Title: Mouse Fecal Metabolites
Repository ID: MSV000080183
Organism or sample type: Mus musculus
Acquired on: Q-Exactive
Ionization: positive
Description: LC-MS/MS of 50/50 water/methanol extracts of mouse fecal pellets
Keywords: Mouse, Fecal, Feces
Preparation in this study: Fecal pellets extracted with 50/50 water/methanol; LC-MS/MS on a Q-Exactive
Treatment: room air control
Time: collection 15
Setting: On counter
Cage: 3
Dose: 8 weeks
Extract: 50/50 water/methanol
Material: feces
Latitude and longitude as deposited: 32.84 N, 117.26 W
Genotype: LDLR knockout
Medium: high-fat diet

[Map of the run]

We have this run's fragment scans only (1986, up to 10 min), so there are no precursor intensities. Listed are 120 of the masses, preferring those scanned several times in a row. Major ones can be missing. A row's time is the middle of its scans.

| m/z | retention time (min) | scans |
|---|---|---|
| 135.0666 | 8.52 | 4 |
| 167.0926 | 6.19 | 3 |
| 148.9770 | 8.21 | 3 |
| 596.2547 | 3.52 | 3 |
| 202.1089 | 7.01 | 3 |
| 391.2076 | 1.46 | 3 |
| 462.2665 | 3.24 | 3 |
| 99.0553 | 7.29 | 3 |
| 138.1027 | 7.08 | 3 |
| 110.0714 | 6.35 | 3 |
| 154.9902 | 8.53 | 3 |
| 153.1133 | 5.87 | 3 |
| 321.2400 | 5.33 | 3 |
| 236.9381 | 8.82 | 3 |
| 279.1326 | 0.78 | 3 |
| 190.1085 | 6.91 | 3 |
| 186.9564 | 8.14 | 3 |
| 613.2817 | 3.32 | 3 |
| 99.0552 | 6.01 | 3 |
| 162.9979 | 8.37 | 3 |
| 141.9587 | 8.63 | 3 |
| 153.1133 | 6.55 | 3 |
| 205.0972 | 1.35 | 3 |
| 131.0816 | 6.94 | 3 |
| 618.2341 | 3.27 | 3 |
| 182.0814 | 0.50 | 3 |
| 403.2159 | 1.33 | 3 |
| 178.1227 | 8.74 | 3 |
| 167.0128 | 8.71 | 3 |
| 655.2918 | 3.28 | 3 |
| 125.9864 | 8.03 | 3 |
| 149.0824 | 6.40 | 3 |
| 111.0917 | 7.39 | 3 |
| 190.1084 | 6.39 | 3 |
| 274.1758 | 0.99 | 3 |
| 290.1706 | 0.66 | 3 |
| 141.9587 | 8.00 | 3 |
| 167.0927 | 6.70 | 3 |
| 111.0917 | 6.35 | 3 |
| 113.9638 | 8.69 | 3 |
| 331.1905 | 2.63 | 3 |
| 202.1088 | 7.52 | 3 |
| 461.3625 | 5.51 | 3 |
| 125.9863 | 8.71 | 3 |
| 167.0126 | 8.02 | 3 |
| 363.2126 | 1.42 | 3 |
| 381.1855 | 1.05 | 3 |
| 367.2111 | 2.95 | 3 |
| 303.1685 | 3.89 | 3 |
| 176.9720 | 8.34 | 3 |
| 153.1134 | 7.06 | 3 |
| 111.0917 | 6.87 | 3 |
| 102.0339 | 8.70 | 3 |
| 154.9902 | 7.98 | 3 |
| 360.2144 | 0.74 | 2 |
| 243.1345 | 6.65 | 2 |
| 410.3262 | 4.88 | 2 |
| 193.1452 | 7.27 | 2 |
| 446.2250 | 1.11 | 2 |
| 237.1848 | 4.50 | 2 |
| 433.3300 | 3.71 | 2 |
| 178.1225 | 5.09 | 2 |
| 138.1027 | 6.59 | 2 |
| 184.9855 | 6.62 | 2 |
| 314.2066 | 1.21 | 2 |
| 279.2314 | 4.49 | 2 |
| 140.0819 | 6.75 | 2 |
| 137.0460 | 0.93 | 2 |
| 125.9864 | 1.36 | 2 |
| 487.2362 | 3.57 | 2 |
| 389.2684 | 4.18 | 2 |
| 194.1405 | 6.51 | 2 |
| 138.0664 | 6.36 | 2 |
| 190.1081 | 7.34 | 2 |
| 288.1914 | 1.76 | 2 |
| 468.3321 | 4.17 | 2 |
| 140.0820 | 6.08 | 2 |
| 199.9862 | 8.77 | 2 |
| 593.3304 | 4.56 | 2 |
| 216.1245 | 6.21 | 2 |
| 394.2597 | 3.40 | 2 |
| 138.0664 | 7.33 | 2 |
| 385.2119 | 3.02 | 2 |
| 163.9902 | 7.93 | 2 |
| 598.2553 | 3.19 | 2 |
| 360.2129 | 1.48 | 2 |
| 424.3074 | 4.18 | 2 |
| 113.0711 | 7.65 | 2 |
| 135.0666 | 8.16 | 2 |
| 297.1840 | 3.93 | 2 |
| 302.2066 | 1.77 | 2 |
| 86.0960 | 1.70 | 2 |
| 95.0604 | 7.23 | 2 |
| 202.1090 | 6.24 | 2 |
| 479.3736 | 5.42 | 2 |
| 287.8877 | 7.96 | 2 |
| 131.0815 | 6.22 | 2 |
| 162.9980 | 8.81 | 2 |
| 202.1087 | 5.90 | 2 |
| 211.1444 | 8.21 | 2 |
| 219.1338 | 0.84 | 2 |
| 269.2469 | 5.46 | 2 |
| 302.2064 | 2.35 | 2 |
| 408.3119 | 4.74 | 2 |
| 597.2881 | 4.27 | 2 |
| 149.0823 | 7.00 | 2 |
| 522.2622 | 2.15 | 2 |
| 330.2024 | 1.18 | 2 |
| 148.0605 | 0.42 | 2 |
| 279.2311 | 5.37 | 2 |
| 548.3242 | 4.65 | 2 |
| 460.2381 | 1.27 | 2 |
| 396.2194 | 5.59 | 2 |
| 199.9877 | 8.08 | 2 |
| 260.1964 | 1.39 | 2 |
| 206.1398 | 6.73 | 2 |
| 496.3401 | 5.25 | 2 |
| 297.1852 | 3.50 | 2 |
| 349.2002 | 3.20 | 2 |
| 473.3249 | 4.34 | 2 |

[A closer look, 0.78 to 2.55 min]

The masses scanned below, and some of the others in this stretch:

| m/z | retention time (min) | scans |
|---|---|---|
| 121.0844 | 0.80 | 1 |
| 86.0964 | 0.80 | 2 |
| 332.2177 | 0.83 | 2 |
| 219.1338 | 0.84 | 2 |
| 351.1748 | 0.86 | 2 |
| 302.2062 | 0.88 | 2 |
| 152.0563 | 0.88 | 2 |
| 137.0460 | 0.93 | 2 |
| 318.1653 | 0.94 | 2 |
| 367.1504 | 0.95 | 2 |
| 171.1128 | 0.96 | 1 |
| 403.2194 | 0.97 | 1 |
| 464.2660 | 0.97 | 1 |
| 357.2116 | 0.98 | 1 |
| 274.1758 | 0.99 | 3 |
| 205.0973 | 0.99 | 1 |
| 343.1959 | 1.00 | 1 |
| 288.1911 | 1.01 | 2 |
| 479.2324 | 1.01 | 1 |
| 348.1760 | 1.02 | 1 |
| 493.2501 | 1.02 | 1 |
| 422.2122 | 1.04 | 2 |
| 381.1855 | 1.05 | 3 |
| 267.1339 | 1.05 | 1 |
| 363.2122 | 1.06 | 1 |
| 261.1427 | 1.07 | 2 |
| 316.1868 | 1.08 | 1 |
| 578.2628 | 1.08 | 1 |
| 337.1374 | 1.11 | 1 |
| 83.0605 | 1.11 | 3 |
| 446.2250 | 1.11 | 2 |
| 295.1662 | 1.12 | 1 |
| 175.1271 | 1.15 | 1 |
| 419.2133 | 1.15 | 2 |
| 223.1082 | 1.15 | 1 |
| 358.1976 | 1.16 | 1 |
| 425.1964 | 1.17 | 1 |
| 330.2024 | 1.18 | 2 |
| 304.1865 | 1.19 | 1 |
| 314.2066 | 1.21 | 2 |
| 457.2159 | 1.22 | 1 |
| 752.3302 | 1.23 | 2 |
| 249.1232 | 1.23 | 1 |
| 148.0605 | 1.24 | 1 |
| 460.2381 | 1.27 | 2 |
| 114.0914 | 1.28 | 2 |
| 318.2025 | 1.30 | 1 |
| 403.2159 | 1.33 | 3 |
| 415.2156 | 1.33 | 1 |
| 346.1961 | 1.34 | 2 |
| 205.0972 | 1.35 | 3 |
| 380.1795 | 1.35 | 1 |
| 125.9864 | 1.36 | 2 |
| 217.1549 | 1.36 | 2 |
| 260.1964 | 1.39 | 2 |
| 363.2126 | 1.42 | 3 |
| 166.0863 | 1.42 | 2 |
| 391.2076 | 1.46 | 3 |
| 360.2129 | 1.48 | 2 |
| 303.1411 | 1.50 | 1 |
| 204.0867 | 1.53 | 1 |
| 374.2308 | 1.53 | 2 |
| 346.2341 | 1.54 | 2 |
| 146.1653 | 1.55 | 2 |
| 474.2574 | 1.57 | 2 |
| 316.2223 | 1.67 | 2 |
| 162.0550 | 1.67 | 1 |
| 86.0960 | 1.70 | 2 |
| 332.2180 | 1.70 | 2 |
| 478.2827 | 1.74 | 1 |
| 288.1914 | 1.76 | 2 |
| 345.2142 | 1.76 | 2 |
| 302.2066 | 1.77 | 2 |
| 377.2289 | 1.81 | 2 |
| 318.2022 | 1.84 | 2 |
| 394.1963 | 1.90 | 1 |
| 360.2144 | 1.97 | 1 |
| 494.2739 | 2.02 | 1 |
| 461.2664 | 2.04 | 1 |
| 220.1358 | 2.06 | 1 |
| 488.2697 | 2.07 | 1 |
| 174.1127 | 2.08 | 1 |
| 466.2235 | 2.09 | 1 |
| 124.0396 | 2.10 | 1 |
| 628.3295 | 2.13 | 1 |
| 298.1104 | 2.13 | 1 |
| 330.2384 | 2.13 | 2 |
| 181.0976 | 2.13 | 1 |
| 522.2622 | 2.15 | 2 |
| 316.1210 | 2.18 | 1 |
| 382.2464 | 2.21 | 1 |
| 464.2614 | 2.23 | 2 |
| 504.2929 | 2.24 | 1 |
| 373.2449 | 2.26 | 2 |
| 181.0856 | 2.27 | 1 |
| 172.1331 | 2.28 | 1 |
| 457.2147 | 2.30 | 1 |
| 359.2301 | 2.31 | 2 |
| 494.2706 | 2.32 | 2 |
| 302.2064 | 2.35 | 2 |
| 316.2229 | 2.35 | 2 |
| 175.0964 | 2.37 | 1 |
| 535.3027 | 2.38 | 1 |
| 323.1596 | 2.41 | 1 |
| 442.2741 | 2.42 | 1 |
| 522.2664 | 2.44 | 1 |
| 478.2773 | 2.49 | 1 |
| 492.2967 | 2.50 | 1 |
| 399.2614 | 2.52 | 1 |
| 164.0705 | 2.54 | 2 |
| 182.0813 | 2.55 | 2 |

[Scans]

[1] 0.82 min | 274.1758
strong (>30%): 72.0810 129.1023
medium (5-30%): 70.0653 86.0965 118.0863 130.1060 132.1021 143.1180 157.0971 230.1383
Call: C12H24N3O4+; most likely C12H23N3O4 as [M+H]+. No structure assigned. Class: Carboxylic acids and derivatives.
Peak assignments: m/z 230.1383 C11H20NO4+ (CH4N2 lost); m/z 157.0971 C7H13N2O2+; m/z 143.1180 C7H15N2O+; m/z 132.1021 C6H14NO2+; m/z 129.1023 C6H13N2O+; m/z 118.0863 C5H12NO2+; m/z 86.0965 C5H12N+; m/z 72.0810 C4H10N+; m/z 70.0653 C4H8N+

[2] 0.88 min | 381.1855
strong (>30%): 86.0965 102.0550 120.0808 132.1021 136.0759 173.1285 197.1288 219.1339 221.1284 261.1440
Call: C15H29N2O9+; most likely C15H28N2O9 as [M+H]+. No structure assigned. Class: Carboxylic acids and derivatives.
Peak assignments: m/z 261.1440 C11H21N2O5+; m/z 221.1284 C12H17N2O2+; m/z 219.1339 C9H19N2O4+; m/z 197.1288 C10H17N2O2+; m/z 173.1285 C8H17N2O2+; m/z 136.0759 C8H10NO+; m/z 132.1021 C6H14NO2+; m/z 120.0808 C8H10N+; m/z 102.0550 C4H8NO2+; m/z 86.0965 C5H12N+

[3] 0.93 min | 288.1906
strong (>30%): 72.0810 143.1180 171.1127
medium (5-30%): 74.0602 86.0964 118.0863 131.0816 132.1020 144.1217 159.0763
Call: C13H26N3O4+; most likely C13H25N3O4 as [M+H]+. No structure assigned.
Possible structures for C13H25N3O4 [M+H]+ (probability): Ala-Val-Val, CC(N)C(=O)NC(C(=O)NC(C(=O)O)C(C)C)C(C)C, p=0.35; Val-Ala-Val, CC(NC(=O)C(N)C(C)C)C(=O)NC(C(=O)O)C(C)C, p=0.04; something else, p=0.61
Peak assignments: m/z 171.1127 C8H15N2O2+; m/z 159.0763 C6H11N2O3+; m/z 143.1180 C7H15N2O+; m/z 132.1020 C6H14NO2+; m/z 131.0816 C5H11N2O2+; m/z 118.0863 C5H12NO2+; m/z 86.0964 C5H12N+; m/z 74.0602 C3H8NO+; m/z 72.0810 C4H10N+

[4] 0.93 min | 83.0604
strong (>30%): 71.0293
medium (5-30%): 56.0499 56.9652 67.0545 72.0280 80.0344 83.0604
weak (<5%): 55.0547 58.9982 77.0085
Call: Tentative composition C4H7N2+. This spectrum alone may not be enough to confirm it. Much of the strong signal is not assigned to this ion.

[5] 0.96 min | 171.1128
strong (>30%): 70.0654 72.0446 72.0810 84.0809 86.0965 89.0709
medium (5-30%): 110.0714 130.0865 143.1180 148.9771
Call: Ion formula C8H15N2O2+; adduct and structure open.
Possible structures (probability): Gly-Ile, CCC(C)C(NC(=O)CN)C(=O)O as [M+H-H2O]+, p=0.12; 3-(2-methylpropyl)piperazine-2,5-dione, CC(C)CC1NC(=O)CNC1=O as [M+H]+, p=0.08; 2-methyl-5-propan-2-yl-2,5-dihydropyrazine-3,6-diol, CC1N=C(O)C(C(C)C)N=C1O as [M+H]+, p=0.04; CCC(C)C1NC(=O)CNC1=O as [M+H]+, p=0.04; something else, p=0.72
Peak assignments: m/z 143.1180 C7H15N2O+ (CO lost); m/z 130.0865 C6H12NO2+ (C2H3N lost); m/z 89.0709 C3H9N2O+ (C5H6O lost); m/z 86.0965 C5H12N+ (C3H3NO2 lost); m/z 84.0809 C5H10N+ (C3H5NO2 lost); m/z 72.0810 C4H10N+ (C4H5NO2 lost); m/z 72.0446 C3H6NO+ (C5H9NO lost); m/z 70.0654 C4H8N+

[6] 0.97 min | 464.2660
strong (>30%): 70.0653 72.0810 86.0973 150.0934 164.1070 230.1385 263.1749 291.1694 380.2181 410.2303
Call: Small ions: 86.0973 C5H12N+, 72.0810 C4H10N+, 70.0653 C4H8N+. Often a marker: 86.0973 (leucine or isoleucine immonium), 70.0653 (proline immonium); isomers are possible.

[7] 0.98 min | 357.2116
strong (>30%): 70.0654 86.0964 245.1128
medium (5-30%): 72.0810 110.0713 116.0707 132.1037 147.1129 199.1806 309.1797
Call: C16H29N4O5+; most likely C16H28N4O5 as [M+H]+. No structure assigned.
Peak assignments: m/z 245.1128 C10H17N2O5+; m/z 199.1806 C11H23N2O+; m/z 147.1129 C6H15N2O2+; m/z 116.0707 C5H10NO2+; m/z 110.0713 C5H8N3+; m/z 86.0964 C5H12N+; m/z 72.0810 C4H10N+; m/z 70.0654 C4H8N+

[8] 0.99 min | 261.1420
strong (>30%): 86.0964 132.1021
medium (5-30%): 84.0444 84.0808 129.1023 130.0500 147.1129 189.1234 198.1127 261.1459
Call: Level 3: C11H20N2O5 | [M+H]+ | gamma-Glutamylleucine or isomer | CC(C)CC(N=C(O)CCC(N)C(=O)O)C(=O)O Alternative with the same formula: Leu-Glu (CC(C)CC(N)C(=O)NC(CCC(=O)O)C(=O)O). (Carboxylic acids and derivatives).
Peak assignments: m/z 261.1459 C11H21N2O5+ precursor; m/z 198.1127 C10H16NO3+ (CH5NO2 lost); m/z 132.1021 C6H14NO2+; m/z 130.0500 C5H8NO3+; m/z 86.0964 C5H12N+; m/z 84.0444 C4H6NO+

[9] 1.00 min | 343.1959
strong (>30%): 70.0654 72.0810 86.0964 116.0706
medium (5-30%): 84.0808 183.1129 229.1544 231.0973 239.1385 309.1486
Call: C15H27N4O5+; most likely C15H26N4O5 as [M+H]+. No structure assigned.
Peak assignments: m/z 239.1385 C12H19N2O3+; m/z 231.0973 C9H15N2O5+; m/z 229.1544 C11H21N2O3+; m/z 183.1129 C9H15N2O2+; m/z 116.0706 C5H10NO2+; m/z 86.0964 C5H12N+; m/z 84.0808 C5H10N+; m/z 72.0810 C4H10N+; m/z 70.0654 C4H8N+

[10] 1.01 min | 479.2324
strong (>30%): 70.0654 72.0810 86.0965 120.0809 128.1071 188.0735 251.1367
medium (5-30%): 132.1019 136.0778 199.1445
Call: Small ions: 120.0809 C8H10N+, 86.0965 C5H12N+, 72.0810 C4H10N+, 70.0654 C4H8N+. Often a marker: 120.0809 (phenylalanine immonium), 86.0965 (leucine or isoleucine immonium), 70.0654 (proline immonium); isomers are possible.

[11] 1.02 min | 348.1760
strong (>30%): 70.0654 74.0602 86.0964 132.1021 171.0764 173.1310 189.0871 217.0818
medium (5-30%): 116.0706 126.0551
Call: C14H26N3O7+; most likely C14H25N3O7 as [M+H]+. No structure assigned.
Peak assignments: m/z 217.0818 C8H13N2O5+; m/z 189.0871 C7H13N2O4+; m/z 173.1310 C13H17+; m/z 171.0764 C7H11N2O3+; m/z 132.1021 C6H14NO2+; m/z 126.0551 C6H8NO2+; m/z 116.0706 C5H10NO2+; m/z 86.0964 C5H12N+; m/z 74.0602 C3H8NO+; m/z 70.0654 C4H8N+

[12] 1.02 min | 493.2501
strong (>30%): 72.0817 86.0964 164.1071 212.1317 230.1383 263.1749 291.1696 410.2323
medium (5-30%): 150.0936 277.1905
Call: Small ions: 86.0964 C5H12N+, 72.0817 C4H10N+. Often a marker: 86.0964 (leucine or isoleucine immonium); isomers are possible.

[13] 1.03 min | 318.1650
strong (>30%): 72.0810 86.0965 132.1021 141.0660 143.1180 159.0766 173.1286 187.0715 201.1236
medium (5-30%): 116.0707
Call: C13H24N3O6+; most likely C13H23N3O6 as [M+H]+. No structure assigned.
Peak assignments: m/z 201.1236 C9H17N2O3+; m/z 187.0715 C7H11N2O4+; m/z 173.1286 C8H17N2O2+; m/z 159.0766 C6H11N2O3+; m/z 143.1180 C7H15N2O+; m/z 141.0660 C6H9N2O2+; m/z 132.1021 C6H14NO2+; m/z 116.0707 C5H10NO2+; m/z 86.0965 C5H12N+; m/z 72.0810 C4H10N+

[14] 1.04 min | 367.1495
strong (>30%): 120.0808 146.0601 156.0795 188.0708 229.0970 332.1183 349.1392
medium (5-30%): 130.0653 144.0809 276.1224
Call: C17H23N2O7+; most likely C17H22N2O7 as [M+H]+. No structure assigned.
Possible structures for C17H22N2O7 [M+H]+ (probability): 1-beta-D-Glucopyranosyl-L-tryptophan, NC(Cc1cn(C2OC(CO)C(O)C(O)C2O)c2ccccc12)C(=O)O, p=0.09; Tryptophan 2-C-mannoside, NC(Cc1c(C2OC(CO)C(O)C(O)C2O)[nH]c2ccccc12)C(=O)O, p=0.06; something else, p=0.85
Peak assignments: m/z 349.1392 C17H21N2O6+ (H2O lost); m/z 276.1224 C15H18NO4+ (C2H5NO3 lost); m/z 229.0970 C13H13N2O2+; m/z 188.0708 C11H10NO2+; m/z 156.0795 C11H10N+; m/z 146.0601 C9H8NO+; m/z 144.0809 C10H10N+; m/z 130.0653 C9H8N+; m/z 120.0808 C8H10N+

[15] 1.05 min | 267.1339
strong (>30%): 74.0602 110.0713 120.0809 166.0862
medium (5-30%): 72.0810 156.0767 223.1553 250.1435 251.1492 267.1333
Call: [M+H]+ of C13H18N2O4. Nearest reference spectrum H-Thr-Phe-OH, CC(O)C(N)C(=O)NC(Cc1ccccc1)C(=O)O; the fit is partial, so an isomer is as likely. Compound class: Organic acids and derivatives > Carboxylic acids and derivatives.
Peak assignments: m/z 267.1333 C13H19N2O4+ precursor; m/z 166.0862 C9H12NO2+; m/z 120.0809 C8H10N+; m/z 74.0602 C3H8NO+; m/z 72.0810 C4H10N+

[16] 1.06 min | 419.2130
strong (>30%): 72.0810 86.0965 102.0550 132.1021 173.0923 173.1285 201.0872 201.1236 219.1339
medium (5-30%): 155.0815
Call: C17H31N4O8+; most likely C17H30N4O8 as [M+H]+. No structure assigned. Class: Polypeptides.
Peak assignments: m/z 219.1339 C9H19N2O4+; m/z 201.1236 C9H17N2O3+; m/z 201.0872 C8H13N2O4+; m/z 173.1285 C8H17N2O2+; m/z 173.0923 C7H13N2O3+; m/z 155.0815 C7H11N2O2+; m/z 132.1021 C6H14NO2+; m/z 102.0550 C4H8NO2+; m/z 86.0965 C5H12N+; m/z 72.0810 C4H10N+

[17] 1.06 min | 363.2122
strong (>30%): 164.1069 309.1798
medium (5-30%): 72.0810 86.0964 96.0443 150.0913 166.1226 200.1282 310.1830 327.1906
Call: C16H31N2O7+; most likely C16H30N2O7 as [M+H]+. No structure assigned.
Peak assignments: m/z 327.1906 C16H27N2O5+ (2 H2O lost); m/z 309.1798 C16H25N2O4+ (3 H2O lost); m/z 200.1282 C10H18NO3+; m/z 166.1226 C10H16NO+; m/z 164.1069 C10H14NO+; m/z 150.0913 C9H12NO+; m/z 96.0443 C5H6NO+; m/z 86.0964 C5H12N+; m/z 72.0810 C4H10N+

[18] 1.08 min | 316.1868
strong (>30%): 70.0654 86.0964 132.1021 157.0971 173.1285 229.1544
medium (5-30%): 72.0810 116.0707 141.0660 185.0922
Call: C14H26N3O5+; most likely C14H25N3O5 as [M+H]+. No structure assigned. Class: Carboxylic acids and derivatives.
Possible structures for C14H25N3O5 [M+H]+ (probability): Ser-Pro-Leu, CC(C)CC(NC(=O)C1CCCN1C(=O)C(N)CO)C(=O)O, p=0.12; Ser-Pro-Ile, CCC(C)C(NC(=O)C1CCCN1C(=O)C(N)CO)C(=O)O, p=0.06; something else, p=0.82
Peak assignments: m/z 229.1544 C11H21N2O3+ (C3H5NO2 lost); m/z 185.0922 C8H13N2O3+; m/z 173.1285 C8H17N2O2+; m/z 157.0971 C7H13N2O2+; m/z 141.0660 C6H9N2O2+; m/z 132.1021 C6H14NO2+; m/z 116.0707 C5H10NO2+; m/z 86.0964 C5H12N+; m/z 72.0810 C4H10N+; m/z 70.0654 C4H8N+

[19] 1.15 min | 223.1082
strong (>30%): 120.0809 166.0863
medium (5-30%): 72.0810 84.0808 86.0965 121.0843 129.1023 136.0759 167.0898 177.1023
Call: Formula C11H14N2O3, ion [M+H]+. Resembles Glycyl-L-phenylalanine (NCC(=O)NC(Cc1ccccc1)C(=O)O) but not peak for peak; possibly an isomer. Compound class: Organic acids and derivatives > Carboxylic acids and derivatives.
Peak assignments: m/z 177.1023 C10H13N2O+ (CH2O2 lost); m/z 166.0863 C9H12NO2+ (C2H3NO lost); m/z 120.0809 C8H10N+; m/z 86.0965 C5H12N+; m/z 84.0808 C5H10N+; m/z 72.0810 C4H10N+

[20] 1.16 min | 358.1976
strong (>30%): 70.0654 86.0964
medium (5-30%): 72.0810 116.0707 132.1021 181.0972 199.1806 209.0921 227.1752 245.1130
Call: C16H28N3O6+; most likely C16H27N3O6 as [M+H]+. No structure assigned. Class: Carboxylic acids and derivatives.
Possible structures for C16H27N3O6 [M+H]+ (probability): Pro-Glu-Ile, CCC(C)C(NC(=O)C(CCC(=O)O)NC(=O)C1CCCN1)C(=O)O, p=0.12; Glu-Ile-Pro, CCC(C)C(NC(=O)C(N)CCC(=O)O)C(=O)N1CCCC1C(=O)O, p=0.03; something else, p=0.85
Peak assignments: m/z 245.1130 C10H17N2O5+; m/z 227.1752 C12H23N2O2+; m/z 209.0921 C10H13N2O3+; m/z 199.1806 C11H23N2O+; m/z 181.0972 C9H13N2O2+; m/z 132.1021 C6H14NO2+; m/z 116.0707 C5H10NO2+; m/z 86.0964 C5H12N+; m/z 72.0810 C4H10N+; m/z 70.0654 C4H8N+

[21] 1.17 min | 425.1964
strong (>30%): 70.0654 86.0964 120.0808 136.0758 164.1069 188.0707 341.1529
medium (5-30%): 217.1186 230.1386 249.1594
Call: C17H30N4NaO7+; most likely C17H30N4O7 as [M+Na]+. No structure assigned. This ion alone may not settle the call.
Peak assignments: m/z 230.1386 C11H20NO4+; m/z 188.0707 C11H10NO2+; m/z 164.1069 C10H14NO+; m/z 136.0758 C8H10NO+; m/z 120.0808 C8H10N+; m/z 86.0964 C5H12N+; m/z 70.0654 C4H8N+

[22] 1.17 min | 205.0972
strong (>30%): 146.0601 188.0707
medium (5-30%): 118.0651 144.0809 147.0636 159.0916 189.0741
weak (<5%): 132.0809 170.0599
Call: Putatively Tryptophan (C11H12N2O2, [M+H]+): [nH]1cc(CC(N)C(=O)O)c2ccccc12 Alternative with the same formula: O=C(O)CNCc1c[nH]c2ccccc12. Compound class: Indoles and derivatives.
Peak assignments: m/z 188.0707 C11H10NO2+ (NH3 lost); m/z 170.0599 C11H8NO+ (H2O + NH3 lost); m/z 159.0916 C10H11N2+ (CH2O2 lost); m/z 146.0601 C9H8NO+ (C2H5NO lost); m/z 144.0809 C10H10N+ (CH3NO2 lost); m/z 132.0809 C9H10N+ (C2H3NO2 lost); m/z 118.0651 C8H8N+ (C3H5NO2 lost)

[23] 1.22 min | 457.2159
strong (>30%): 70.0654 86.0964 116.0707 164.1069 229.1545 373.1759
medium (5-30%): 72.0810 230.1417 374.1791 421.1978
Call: Precursor loses 2 H2O to 421.1978. Small ions: 116.0707 C5H10NO2+, 86.0964 C5H12N+, 72.0810 C4H10N+, 70.0654 C4H8N+. Often a marker: 86.0964 (leucine or isoleucine immonium), 70.0654 (proline immonium); isomers are possible. Tentative formulas, best first: C25H33N2O4S+, score 0.12.

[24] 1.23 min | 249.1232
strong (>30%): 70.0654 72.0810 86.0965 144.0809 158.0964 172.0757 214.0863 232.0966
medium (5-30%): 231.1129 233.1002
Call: Ion formula C13H17N2O3+; adduct and structure open.
Possible structures for C13H16N2O3 [M+H]+ (probability): 2-amino-3-[2-(2-hydroxyethyl)-1H-indol-3-yl]propanoic acid, NC(Cc1c(CCO)[nH]c2ccccc12)C(=O)O, p=0.20; something else, p=0.80
Peak assignments: m/z 232.0966 C13H14NO3+ (NH3 lost); m/z 231.1129 C13H15N2O2+ (H2O lost); m/z 214.0863 C13H12NO2+ (H2O + NH3 lost); m/z 172.0757 C11H10NO+ (C2H7NO2 lost); m/z 158.0964 C11H12N+ (C2H5NO3 lost); m/z 144.0809 C10H10N+; m/z 86.0965 C5H12N+; m/z 72.0810 C4H10N+; m/z 70.0654 C4H8N+

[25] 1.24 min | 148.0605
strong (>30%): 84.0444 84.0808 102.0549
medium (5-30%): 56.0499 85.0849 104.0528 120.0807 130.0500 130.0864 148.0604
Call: [M+H]+ of C5H9NO4. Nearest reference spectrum glutamic acid, NC(CCC(=O)O)C(=O)O; the fit is partial, so an isomer is as likely. Compound class: Organic acids and derivatives > Carboxylic acids and derivatives.
Peak assignments: m/z 148.0604 C5H10NO4+ precursor; m/z 130.0500 C5H8NO3+ (H2O lost); m/z 102.0549 C4H8NO2+ (CH2O2 lost); m/z 84.0444 C4H6NO+ (CH2O2 + H2O lost); m/z 56.0499 C3H6N+ (C2H4O4 lost)

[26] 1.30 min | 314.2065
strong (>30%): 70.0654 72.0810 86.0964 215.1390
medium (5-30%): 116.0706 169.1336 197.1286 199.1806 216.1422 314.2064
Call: C15H28N3O4+; most likely C15H27N3O4 as [M+H]+. No structure assigned.
Peak assignments: m/z 314.2064 C15H28N3O4+ precursor; m/z 215.1390 C10H19N2O3+ (C5H9NO lost); m/z 199.1806 C11H23N2O+; m/z 197.1286 C10H17N2O2+; m/z 169.1336 C9H17N2O+; m/z 116.0706 C5H10NO2+; m/z 86.0964 C5H12N+; m/z 72.0810 C4H10N+; m/z 70.0654 C4H8N+

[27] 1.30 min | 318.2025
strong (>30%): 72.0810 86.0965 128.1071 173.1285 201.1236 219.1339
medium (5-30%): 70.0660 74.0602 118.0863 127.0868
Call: C14H28N3O5+; most likely C14H27N3O5 as [M+H]+. No structure assigned.
Possible structures for C14H27N3O5 [M+H]+ (probability): Val-Thr-Val, CC(C)C(N)C(=O)NC(C(=O)NC(C(=O)O)C(C)C)C(C)O, p=0.26; something else, p=0.74
Peak assignments: m/z 219.1339 C9H19N2O4+ (C5H9NO lost); m/z 201.1236 C9H17N2O3+; m/z 173.1285 C8H17N2O2+; m/z 128.1071 C7H14NO+; m/z 127.0868 C6H11N2O+; m/z 118.0863 C5H12NO2+; m/z 86.0965 C5H12N+; m/z 74.0602 C3H8NO+; m/z 72.0810 C4H10N+; m/z 70.0660 C4H8N+

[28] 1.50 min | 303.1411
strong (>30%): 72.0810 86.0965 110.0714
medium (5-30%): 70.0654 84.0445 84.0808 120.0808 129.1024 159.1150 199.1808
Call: Small ions: 120.0808 C8H10N+, 86.0965 C5H12N+, 84.0808 C5H10N+, 84.0445 C4H6NO+, 72.0810 C4H10N+, 70.0654 C4H8N+. Often a marker: 86.0965 (leucine or isoleucine immonium), 84.0808 (lysine or pipecolate immonium), 70.0654 (proline immonium); isomers are possible.

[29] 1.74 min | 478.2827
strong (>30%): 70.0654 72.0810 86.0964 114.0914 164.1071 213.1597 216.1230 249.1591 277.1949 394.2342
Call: Small ions: 86.0964 C5H12N+, 72.0810 C4H10N+, 70.0654 C4H8N+. Often a marker: 86.0964 (leucine or isoleucine immonium), 70.0654 (proline immonium); isomers are possible.

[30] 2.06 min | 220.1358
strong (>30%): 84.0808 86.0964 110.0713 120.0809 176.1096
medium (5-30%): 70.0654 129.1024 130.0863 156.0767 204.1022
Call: Small ions: 86.0964 C5H12N+, 84.0808 C5H10N+, 70.0654 C4H8N+. Often a marker: 86.0964 (leucine or isoleucine immonium), 84.0808 (lysine or pipecolate immonium), 70.0654 (proline immonium); isomers are possible. Tentative formulas, best first: C10H22NO2S+, score 0.22.

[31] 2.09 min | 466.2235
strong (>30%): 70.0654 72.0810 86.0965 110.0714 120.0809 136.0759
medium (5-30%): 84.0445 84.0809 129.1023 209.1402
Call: Small ions: 120.0809 C8H10N+, 86.0965 C5H12N+, 84.0809 C5H10N+, 84.0445 C4H6NO+, 72.0810 C4H10N+, 70.0654 C4H8N+. Often a marker: 120.0809 (phenylalanine immonium), 86.0965 (leucine or isoleucine immonium), 84.0809 (lysine or pipecolate immonium); isomers are possible.

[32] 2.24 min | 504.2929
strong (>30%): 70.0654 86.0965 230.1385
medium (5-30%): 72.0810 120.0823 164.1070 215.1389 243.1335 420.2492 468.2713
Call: Precursor loses 2 H2O to 468.2713. Small ions: 86.0965 C5H12N+, 72.0810 C4H10N+, 70.0654 C4H8N+. Often a marker: 86.0965 (leucine or isoleucine immonium), 70.0654 (proline immonium); isomers are possible.

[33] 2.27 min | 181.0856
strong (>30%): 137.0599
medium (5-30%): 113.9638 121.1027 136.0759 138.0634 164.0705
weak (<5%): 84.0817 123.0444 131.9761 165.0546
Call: C10H13O3+; most likely C10H12O3 as [M+H]+. No structure assigned. Class: Phenols.
Peak assignments: m/z 165.0546 C9H9O3+ (CH4 lost); m/z 137.0599 C8H9O2+ (C2H4O lost); m/z 123.0444 C7H7O2+ (C3H6O lost)

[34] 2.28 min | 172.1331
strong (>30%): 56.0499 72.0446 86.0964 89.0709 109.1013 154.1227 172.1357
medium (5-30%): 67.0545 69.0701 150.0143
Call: Tentatively gabapentin, NCC1(CC(=O)O)CCCCC1 (C9H17NO2, [M+H]+).
Possible structures for C9H17NO2 [M+H]+ (probability): gabapentin, NCC1(CC(=O)O)CCCCC1, p=0.67; something else, p=0.33
Peak assignments: m/z 154.1227 C9H16NO+ (H2O lost); m/z 109.1013 C8H13+ (CH5NO2 lost); m/z 86.0964 C5H12N+ (C4H6O2 lost); m/z 72.0446 C3H6NO+; m/z 69.0701 C5H9+; m/z 67.0545 C5H7+; m/z 56.0499 C3H6N+

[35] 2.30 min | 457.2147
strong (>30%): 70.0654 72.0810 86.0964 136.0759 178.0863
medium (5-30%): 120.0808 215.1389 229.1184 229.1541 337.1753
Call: Tentative composition C21H33N2O9+. A better scan would help confirm this.
Peak assignments: m/z 337.1753 C17H25N2O5+; m/z 229.1541 C11H21N2O3+; m/z 229.1184 C10H17N2O4+; m/z 215.1389 C10H19N2O3+; m/z 178.0863 C10H12NO2+; m/z 136.0759 C8H10NO+; m/z 120.0808 C8H10N+; m/z 86.0964 C5H12N+; m/z 72.0810 C4H10N+; m/z 70.0654 C4H8N+

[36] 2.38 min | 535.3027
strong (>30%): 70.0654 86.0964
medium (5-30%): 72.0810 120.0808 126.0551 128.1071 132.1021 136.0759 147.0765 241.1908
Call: Small ions: 120.0808 C8H10N+, 86.0964 C5H12N+, 72.0810 C4H10N+, 70.0654 C4H8N+. Often a marker: 120.0808 (phenylalanine immonium), 86.0964 (leucine or isoleucine immonium), 70.0654 (proline immonium); isomers are possible.

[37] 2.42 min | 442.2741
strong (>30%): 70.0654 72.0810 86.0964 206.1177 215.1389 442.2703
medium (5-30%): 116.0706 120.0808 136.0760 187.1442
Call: C25H36N3O4+; most likely C25H35N3O4 as [M+H]+. No structure assigned. Class: Phenols.
Possible structures for C25H35N3O4 [M+H]+ (probability): NCCCCN(CCCNC(=O)CCc1ccc(O)cc1)C(=O)CCc1ccc(O)cc1 (in silico), p=0.09; O=C(CCc1ccc(O)cc1)NCCCCNCCCNC(=O)CCc1ccc(O)cc1 (in silico), p=0.05; something else, p=0.86
Peak assignments: m/z 442.2703 C25H36N3O4+ precursor; m/z 215.1389 C10H19N2O3+; m/z 206.1177 C12H16NO2+; m/z 187.1442 C9H19N2O2+; m/z 136.0760 C8H10NO+; m/z 120.0808 C8H10N+; m/z 116.0706 C5H10NO2+; m/z 86.0964 C5H12N+; m/z 72.0810 C4H10N+; m/z 70.0654 C4H8N+

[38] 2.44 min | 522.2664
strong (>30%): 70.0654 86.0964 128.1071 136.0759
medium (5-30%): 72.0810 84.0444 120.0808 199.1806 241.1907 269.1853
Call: Small ions: 120.0808 C8H10N+, 86.0964 C5H12N+, 84.0444 C4H6NO+, 72.0810 C4H10N+, 70.0654 C4H8N+. Often a marker: 120.0808 (phenylalanine immonium), 86.0964 (leucine or isoleucine immonium), 70.0654 (proline immonium); isomers are possible.

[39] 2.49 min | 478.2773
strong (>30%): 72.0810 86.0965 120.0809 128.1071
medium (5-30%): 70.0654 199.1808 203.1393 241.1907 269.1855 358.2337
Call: C21H40N3O9+; most likely C21H39N3O9 as [M+H]+. No structure assigned. A better scan would help confirm this.
Peak assignments: m/z 358.2337 C17H32N3O5+; m/z 269.1855 C14H25N2O3+; m/z 241.1907 C13H25N2O2+; m/z 203.1393 C9H19N2O3+; m/z 199.1808 C11H23N2O+; m/z 128.1071 C7H14NO+; m/z 120.0809 C8H10N+; m/z 86.0965 C5H12N+; m/z 72.0810 C4H10N+; m/z 70.0654 C4H8N+

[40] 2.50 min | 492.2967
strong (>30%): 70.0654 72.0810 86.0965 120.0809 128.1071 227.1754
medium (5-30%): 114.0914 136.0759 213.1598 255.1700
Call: Small ions: 120.0809 C8H10N+, 86.0965 C5H12N+, 72.0810 C4H10N+, 70.0654 C4H8N+. Often a marker: 120.0809 (phenylalanine immonium), 86.0965 (leucine or isoleucine immonium), 70.0654 (proline immonium); isomers are possible.

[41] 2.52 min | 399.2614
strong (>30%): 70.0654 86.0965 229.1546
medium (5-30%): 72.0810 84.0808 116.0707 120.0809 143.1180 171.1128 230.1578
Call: C19H35N4O5+; most likely C19H34N4O5 as [M+H]+. No structure assigned. Class: Polypeptides.
Possible structures for C19H34N4O5 [M+H]+ (probability): CCC(C)C(NC(=O)CN)C(=O)NC(C(=O)N1CCCC1C(=O)O)C(C)CC (in silico), p=0.07; CCC(C)C(NC(=O)CN)C(=O)NC(CC(C)C)C(=O)N1CCCC1C(=O)O (in silico), p=0.06; something else, p=0.87
Peak assignments: m/z 229.1546 C11H21N2O3+; m/z 171.1128 C8H15N2O2+; m/z 143.1180 C7H15N2O+; m/z 120.0809 C8H10N+; m/z 116.0707 C5H10NO2+; m/z 86.0965 C5H12N+; m/z 84.0808 C5H10N+; m/z 72.0810 C4H10N+; m/z 70.0654 C4H8N+

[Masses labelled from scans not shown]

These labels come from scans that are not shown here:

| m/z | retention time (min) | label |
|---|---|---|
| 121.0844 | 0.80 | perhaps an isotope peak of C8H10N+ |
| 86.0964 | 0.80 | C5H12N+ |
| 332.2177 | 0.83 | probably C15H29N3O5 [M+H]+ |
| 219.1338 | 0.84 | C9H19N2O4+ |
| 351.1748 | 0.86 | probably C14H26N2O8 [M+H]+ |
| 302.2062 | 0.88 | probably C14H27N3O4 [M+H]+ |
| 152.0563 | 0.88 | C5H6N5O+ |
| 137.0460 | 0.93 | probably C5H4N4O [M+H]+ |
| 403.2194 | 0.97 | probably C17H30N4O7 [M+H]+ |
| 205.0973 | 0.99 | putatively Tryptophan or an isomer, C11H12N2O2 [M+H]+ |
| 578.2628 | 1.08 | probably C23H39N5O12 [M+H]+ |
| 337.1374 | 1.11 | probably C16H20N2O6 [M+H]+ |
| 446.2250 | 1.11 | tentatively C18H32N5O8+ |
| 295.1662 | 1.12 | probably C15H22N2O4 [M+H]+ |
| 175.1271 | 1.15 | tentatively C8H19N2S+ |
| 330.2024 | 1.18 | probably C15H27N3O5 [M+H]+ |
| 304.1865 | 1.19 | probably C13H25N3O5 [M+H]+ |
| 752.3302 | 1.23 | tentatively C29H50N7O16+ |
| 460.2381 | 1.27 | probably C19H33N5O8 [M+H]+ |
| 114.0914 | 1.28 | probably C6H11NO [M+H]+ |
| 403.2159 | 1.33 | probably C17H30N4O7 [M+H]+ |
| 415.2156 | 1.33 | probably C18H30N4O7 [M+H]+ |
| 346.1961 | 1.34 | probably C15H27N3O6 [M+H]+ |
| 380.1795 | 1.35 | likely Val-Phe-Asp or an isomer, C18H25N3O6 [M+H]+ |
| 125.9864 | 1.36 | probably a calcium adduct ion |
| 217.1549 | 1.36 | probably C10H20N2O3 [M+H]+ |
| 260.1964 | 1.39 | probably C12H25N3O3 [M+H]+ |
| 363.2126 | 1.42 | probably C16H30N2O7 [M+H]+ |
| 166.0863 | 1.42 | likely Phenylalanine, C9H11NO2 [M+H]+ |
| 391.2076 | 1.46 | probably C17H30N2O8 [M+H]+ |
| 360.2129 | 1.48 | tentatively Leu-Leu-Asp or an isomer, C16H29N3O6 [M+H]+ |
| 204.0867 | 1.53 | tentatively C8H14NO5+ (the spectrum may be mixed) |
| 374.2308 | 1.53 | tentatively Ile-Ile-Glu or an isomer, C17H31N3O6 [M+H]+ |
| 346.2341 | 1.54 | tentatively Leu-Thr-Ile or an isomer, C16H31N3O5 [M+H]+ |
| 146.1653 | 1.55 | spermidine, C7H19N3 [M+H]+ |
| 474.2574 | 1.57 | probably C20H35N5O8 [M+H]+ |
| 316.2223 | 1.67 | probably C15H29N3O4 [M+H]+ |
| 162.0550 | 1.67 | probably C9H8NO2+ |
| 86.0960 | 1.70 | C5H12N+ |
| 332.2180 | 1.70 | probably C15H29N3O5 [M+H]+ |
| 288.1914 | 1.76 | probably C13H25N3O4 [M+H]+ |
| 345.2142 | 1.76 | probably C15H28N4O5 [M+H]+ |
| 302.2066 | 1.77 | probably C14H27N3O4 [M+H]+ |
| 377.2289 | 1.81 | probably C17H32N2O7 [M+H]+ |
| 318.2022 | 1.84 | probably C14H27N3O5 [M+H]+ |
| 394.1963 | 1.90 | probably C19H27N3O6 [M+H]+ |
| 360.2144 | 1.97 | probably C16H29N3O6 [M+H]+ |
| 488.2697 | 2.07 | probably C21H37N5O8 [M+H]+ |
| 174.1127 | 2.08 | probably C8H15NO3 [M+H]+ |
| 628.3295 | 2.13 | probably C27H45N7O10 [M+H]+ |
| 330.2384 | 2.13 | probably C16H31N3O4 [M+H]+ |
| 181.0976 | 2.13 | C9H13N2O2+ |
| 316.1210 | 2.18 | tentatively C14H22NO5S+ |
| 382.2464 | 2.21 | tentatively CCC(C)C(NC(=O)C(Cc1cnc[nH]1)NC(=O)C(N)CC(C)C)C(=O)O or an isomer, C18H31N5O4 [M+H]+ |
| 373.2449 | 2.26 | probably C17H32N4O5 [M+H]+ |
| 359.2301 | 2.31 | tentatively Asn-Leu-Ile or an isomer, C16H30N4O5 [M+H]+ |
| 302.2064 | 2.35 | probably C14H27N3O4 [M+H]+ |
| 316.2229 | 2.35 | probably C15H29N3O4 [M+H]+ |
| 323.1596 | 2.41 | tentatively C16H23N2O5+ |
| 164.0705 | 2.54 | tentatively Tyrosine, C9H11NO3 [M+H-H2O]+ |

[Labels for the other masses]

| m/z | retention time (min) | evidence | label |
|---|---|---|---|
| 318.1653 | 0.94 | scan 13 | probably C13H23N3O6 [M+H]+ |
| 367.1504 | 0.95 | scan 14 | probably C17H22N2O7 [M+H]+ |
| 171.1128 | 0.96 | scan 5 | C8H15N2O2+ |
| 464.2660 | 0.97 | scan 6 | unknown |
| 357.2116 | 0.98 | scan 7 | probably C16H28N4O5 [M+H]+ |
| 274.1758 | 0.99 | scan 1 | probably C12H23N3O4 [M+H]+ |
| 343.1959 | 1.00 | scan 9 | probably C15H26N4O5 [M+H]+ |
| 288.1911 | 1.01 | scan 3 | probably C13H25N3O4 [M+H]+ |
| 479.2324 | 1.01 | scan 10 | unknown |
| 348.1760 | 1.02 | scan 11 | probably C14H25N3O7 [M+H]+ |
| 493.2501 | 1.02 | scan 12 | unknown |
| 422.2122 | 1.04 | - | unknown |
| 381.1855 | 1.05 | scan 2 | probably C15H28N2O9 [M+H]+ |
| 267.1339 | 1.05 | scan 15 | tentatively H-Thr-Phe-OH or an isomer, C13H18N2O4 [M+H]+ |
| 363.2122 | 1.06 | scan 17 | probably C16H30N2O7 [M+H]+ |
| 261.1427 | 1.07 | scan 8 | tentatively gamma-Glutamylleucine or an isomer, C11H20N2O5 [M+H]+ |
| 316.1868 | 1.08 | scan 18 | probably C14H25N3O5 [M+H]+ |
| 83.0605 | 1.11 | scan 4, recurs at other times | tentatively C4H7N2+ (the spectrum may be mixed) (perhaps background, or a peak's tail) |
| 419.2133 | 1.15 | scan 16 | probably C17H30N4O8 [M+H]+ |
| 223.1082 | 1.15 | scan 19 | tentatively Glycyl-L-phenylalanine or an isomer, C11H14N2O3 [M+H]+ |
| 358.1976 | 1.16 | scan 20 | probably C16H27N3O6 [M+H]+ |
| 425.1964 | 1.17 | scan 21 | probably C17H30N4O7 [M+Na]+ |
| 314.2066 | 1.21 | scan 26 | probably C15H27N3O4 [M+H]+ |
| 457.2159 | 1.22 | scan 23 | unknown |
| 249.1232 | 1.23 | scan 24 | C13H17N2O3+ |
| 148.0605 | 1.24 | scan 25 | tentatively glutamic acid or an isomer, C5H9NO4 [M+H]+ |
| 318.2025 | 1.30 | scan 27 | probably C14H27N3O5 [M+H]+ |
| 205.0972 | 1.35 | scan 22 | putatively Tryptophan or an isomer, C11H12N2O2 [M+H]+ |
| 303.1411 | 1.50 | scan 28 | unknown |
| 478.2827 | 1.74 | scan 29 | unknown |
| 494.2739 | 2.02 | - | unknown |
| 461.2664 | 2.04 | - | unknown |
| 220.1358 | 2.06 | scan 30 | unknown |
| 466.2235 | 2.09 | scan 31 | unknown |
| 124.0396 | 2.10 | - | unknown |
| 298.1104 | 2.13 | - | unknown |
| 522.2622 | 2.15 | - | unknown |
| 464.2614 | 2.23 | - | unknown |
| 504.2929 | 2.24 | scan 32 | unknown |
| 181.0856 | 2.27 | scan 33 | probably C10H12O3 [M+H]+ |
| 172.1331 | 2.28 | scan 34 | tentatively gabapentin, C9H17NO2 [M+H]+ |
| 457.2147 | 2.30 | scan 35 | tentatively C21H33N2O9+ |
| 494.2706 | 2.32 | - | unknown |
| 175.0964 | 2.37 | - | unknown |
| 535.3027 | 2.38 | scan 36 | unknown |
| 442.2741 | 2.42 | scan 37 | probably C25H35N3O4 [M+H]+ |
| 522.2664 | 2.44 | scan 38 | unknown |
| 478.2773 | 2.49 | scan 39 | probably C21H39N3O9 [M+H]+ |
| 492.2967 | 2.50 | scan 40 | unknown |
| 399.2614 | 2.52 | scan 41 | probably C19H34N4O5 [M+H]+ |
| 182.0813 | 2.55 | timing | probably [M+H]+ of the molecule that gives 164.0705 (tentatively Tyrosine) |

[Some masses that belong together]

- At 2.54 min, 2 masses probably come from one molecule, tentatively Tyrosine (C9H11NO3): 164.0705 [M+H-H2O]+ and 182.0813 [M+H]+.